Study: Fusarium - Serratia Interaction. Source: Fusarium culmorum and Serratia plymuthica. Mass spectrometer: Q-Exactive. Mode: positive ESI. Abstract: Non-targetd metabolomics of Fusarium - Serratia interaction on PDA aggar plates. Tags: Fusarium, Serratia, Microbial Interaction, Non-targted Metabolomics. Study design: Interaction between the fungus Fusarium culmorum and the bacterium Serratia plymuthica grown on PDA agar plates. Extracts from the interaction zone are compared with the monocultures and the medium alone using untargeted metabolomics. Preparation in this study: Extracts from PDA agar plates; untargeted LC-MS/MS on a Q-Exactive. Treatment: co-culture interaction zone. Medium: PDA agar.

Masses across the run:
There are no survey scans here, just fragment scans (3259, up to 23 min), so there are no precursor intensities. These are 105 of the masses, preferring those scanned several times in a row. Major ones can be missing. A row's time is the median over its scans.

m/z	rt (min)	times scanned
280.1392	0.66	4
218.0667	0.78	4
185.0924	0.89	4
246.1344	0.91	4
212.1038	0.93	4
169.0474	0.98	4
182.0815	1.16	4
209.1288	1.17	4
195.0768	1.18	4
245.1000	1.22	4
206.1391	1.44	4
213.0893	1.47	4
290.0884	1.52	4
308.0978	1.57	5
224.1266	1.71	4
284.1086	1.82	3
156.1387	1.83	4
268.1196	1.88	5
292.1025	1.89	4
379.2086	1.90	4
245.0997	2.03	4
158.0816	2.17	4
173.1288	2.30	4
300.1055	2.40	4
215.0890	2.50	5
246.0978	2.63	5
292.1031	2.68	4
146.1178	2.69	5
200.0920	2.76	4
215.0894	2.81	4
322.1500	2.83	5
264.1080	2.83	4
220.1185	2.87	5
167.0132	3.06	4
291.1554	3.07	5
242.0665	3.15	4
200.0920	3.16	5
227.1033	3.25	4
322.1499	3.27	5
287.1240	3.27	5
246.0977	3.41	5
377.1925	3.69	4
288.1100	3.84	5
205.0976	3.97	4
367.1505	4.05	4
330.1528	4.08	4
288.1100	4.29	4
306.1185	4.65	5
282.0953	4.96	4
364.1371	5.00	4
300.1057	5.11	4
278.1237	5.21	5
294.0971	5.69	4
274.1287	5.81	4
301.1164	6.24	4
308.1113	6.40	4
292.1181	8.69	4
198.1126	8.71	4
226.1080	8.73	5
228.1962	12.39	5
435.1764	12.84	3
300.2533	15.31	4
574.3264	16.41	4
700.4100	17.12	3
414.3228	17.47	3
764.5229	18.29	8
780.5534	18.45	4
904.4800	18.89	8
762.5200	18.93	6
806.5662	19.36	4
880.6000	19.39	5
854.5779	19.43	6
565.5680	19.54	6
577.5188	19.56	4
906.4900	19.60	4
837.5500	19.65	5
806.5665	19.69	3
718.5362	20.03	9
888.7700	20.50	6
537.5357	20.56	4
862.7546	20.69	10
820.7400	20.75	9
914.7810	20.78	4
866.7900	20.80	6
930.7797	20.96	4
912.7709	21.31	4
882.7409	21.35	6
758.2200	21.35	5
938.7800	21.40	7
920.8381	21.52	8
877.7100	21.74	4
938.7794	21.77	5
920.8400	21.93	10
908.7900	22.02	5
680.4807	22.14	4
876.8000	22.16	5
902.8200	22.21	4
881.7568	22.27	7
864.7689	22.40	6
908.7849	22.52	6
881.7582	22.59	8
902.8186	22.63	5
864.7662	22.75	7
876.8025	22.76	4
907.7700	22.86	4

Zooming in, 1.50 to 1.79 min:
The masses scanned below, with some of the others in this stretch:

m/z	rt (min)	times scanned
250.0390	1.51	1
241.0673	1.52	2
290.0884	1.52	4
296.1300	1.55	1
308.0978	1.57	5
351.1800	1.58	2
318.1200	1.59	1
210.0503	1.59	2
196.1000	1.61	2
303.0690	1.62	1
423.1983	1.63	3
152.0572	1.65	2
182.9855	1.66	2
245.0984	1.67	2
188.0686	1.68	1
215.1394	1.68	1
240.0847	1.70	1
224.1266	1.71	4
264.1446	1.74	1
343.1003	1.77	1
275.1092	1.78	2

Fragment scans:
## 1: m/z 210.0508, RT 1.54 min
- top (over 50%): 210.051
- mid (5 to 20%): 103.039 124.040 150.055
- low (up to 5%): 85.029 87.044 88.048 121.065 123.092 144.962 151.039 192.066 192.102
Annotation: Formula candidates: C8H8N3O4+ 0.93. Top candidate: [M+H]+ of C8H7N3O4. Under C8H8N3O4+: assigned ions: 124.040 C6H6NO2+, 85.029 C4H5O2+.

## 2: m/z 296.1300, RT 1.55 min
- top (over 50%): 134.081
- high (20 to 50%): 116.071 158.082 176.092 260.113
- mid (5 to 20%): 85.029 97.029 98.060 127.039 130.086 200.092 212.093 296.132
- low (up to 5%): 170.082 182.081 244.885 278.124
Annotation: Small ions: 134.081 C5H12NO3+, 116.071 C5H10NO2+, 98.060 C5H8NO+, 85.029 C4H5O2+. Formula candidates: C18H18NO3+ 0.11.

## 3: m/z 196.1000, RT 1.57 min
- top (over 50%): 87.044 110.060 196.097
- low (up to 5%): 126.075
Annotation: Formula candidates: C7H18NO3S+ 0.42.

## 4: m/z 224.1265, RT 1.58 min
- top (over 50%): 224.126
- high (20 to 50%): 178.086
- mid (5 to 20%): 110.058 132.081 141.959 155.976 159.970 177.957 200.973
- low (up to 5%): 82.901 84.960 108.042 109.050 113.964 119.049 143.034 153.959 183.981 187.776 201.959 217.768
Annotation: Ion formula probably C10H19NNaO3+.

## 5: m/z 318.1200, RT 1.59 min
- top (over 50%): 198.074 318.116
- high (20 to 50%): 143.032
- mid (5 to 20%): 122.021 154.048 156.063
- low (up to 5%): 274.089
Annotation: Unknown.

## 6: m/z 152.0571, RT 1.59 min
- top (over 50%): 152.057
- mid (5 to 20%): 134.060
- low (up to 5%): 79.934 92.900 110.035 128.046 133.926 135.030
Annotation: The ion is C5H6N5O+.

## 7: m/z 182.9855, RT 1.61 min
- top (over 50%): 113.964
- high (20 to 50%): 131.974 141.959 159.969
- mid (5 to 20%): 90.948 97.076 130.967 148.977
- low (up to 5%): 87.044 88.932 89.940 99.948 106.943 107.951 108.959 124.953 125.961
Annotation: Reads as inorganic or metal-containing ion.

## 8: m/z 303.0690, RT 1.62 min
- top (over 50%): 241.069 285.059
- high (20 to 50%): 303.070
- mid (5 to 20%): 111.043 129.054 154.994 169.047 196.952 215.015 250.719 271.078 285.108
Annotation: Likely formula C10H16O9 ([M+Na]+, ion C10H16NaO9+).
Peak assignments:
  129.054 C6H9O3+
  169.047 C6H10NaO4+
  215.015 C6H8NaO7+ loss of C4H8O2
  241.069 C9H14NaO6+ loss of CH2O3
  285.059 C10H14NaO8+ loss of H2O
  303.070 C10H16NaO9+ (precursor)

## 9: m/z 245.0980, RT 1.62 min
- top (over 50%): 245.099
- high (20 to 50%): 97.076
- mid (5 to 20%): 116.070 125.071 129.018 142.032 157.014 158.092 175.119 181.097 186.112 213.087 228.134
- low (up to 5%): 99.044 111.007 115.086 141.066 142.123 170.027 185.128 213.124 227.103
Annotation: No confident match or formula.

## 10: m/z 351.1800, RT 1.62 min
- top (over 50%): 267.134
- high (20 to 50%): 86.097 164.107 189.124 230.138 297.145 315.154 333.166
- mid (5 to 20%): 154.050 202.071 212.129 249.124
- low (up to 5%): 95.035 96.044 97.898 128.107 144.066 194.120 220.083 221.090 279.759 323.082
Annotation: Small ions: 86.097 C5H12N+.

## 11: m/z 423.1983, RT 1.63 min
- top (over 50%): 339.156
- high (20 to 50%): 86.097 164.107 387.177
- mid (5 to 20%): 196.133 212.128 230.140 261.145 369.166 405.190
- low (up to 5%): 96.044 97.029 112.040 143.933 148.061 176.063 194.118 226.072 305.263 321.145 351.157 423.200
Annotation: Likely formula C17H30N2O10 ([M+H]+, ion C17H31N2O10+). Likely class: Carboxylic acids and derivatives.
Peak assignments:
  86.097 C5H12N+
  96.044 C5H6NO+
  164.107 C10H14NO+
  196.133 C11H18NO2+
  212.128 C11H18NO3+
  226.072 C10H12NO5+
  230.140 C11H20NO4+
  261.145 C11H21N2O5+
  339.156 C16H23N2O6+
  369.166 C17H25N2O7+ loss of 3 H2O
  387.177 C17H27N2O8+ loss of 2 H2O
  423.200 C17H31N2O10+ (precursor)
Ranked candidates for C17H30N2O10 [M+H]+:
  CC(C)CC(NCC(=O)C(O)C(O)C(O)CO)C(=O)NC(CCC(=O)O)C(=O)O (in silico) (0.14)
  N-Fructosyl isoleucylglutamate, CCC(C)C(NCC1(O)OCC(O)C(O)C1O)C(=O)NC(CCC(=O)O)C(=O)O (0.05)
  CCC(C)C(NCC(=O)C(O)C(O)C(O)CO)C(=O)NC(CCC(=O)O)C(=O)O (in silico) (0.03)
  not listed (0.78)

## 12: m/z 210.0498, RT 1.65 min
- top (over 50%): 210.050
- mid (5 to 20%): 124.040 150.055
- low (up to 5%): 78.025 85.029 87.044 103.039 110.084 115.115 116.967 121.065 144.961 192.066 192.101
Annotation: Small ions: 103.039 C4H7O3+, 87.044 C4H7O2+, 85.029 C4H5O2+. Formula candidates: C8H8N3O4+ 0.09.

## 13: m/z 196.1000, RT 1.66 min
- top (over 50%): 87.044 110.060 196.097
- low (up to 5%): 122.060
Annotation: Formula candidates: C7H18NO3S+ 0.77. Top candidate: [M+H]+ of C7H17NO3S. Under C7H18NO3S+: assigned ions: 110.060 C6H8NO+, 87.044 C4H7O2+.

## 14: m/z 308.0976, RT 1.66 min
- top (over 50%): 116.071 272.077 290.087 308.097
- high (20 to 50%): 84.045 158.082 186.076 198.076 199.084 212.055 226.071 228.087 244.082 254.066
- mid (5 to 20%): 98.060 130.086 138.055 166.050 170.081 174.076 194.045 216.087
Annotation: The ion is C11H18NO9+.
Peak assignments:
  84.045 C4H6NO+
  98.060 C5H8NO+
  116.071 C5H10NO2+
  130.086 C6H12NO2+
  138.055 C7H8NO2+
  158.082 C7H12NO3+
  166.050 C8H8NO3+
  170.081 C8H12NO3+
  174.076 C7H12NO4+
  186.076 C8H12NO4+
  194.045 C9H8NO4+
  198.076 C9H12NO4+
  199.084 C9H13NO4+•
  212.055 C9H10NO5+
  216.087 C9H14NO5+ loss of C2H4O4
  226.071 C10H12NO5+
  228.087 C10H14NO5+ loss of CH4O4
  244.082 C10H14NO6+ loss of CH2O2 + H2O
  254.066 C11H12NO6+ loss of 3 H2O
  272.077 C11H14NO7+ loss of 2 H2O
  290.087 C11H16NO8+ loss of H2O
  308.097 C11H18NO9+ (precursor)

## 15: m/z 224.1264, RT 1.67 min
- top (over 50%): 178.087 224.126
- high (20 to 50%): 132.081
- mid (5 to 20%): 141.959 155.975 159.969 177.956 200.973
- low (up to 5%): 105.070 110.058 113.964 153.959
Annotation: Ion formula probably C10H19NNaO3+.

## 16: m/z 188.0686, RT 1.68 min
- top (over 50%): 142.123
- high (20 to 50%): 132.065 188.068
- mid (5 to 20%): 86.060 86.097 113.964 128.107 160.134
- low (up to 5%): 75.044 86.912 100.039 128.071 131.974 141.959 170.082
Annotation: Small ions: 86.060 C4H8NO+.

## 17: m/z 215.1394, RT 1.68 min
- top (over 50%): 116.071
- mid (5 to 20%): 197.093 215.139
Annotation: Likely formula C10H18N2O3 ([M+H]+, ion C10H19N2O3+). Likely class: Carboxylic acids and derivatives.
Peak assignments:
  116.071 C5H10NO2+ loss of C5H9NO
  215.139 C10H19N2O3+ (precursor)

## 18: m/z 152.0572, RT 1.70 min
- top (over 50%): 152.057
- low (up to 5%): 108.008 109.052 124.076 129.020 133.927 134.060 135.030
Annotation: Ion formula probably C5H6N5O+.

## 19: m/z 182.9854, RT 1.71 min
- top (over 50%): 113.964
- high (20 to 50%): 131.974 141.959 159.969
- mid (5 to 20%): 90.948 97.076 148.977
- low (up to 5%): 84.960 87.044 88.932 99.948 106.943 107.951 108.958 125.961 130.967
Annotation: Reads as inorganic or metal-containing ion.

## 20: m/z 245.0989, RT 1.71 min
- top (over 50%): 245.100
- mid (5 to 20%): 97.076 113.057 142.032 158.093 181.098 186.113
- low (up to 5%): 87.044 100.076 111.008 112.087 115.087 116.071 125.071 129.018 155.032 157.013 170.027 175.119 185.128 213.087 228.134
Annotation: Ion formula probably C9H18NaO6+. This scan alone may not settle the call.

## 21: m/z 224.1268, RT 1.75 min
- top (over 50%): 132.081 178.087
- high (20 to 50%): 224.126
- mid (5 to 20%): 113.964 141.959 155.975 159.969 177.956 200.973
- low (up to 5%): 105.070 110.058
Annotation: Ion formula probably C10H19NNaO3+. Some main peaks are unassigned, so the spectrum may be mixed.

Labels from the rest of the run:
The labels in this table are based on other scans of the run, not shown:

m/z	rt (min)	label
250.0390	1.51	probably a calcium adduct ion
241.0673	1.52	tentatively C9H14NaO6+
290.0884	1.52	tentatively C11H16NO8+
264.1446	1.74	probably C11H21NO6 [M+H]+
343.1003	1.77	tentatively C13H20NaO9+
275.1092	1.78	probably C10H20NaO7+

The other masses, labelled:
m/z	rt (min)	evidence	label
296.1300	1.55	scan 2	unlabelled
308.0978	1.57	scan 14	C11H18NO9+
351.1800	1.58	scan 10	unlabelled
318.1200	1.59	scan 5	unlabelled
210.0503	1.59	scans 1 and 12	unlabelled
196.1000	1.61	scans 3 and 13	unlabelled
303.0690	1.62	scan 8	probably C10H16O9 [M+Na]+
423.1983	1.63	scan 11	probably C17H30N2O10 [M+H]+
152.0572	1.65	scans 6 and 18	probably C5H6N5O+
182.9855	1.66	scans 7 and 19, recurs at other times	probably an inorganic or metal-containing ion (perhaps background, or a peak's tail)
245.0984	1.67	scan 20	tentatively C9H18NaO6+
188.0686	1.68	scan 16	unlabelled
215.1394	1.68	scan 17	probably C10H18N2O3 [M+H]+
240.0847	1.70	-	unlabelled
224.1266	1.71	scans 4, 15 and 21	tentatively C10H19NNaO3+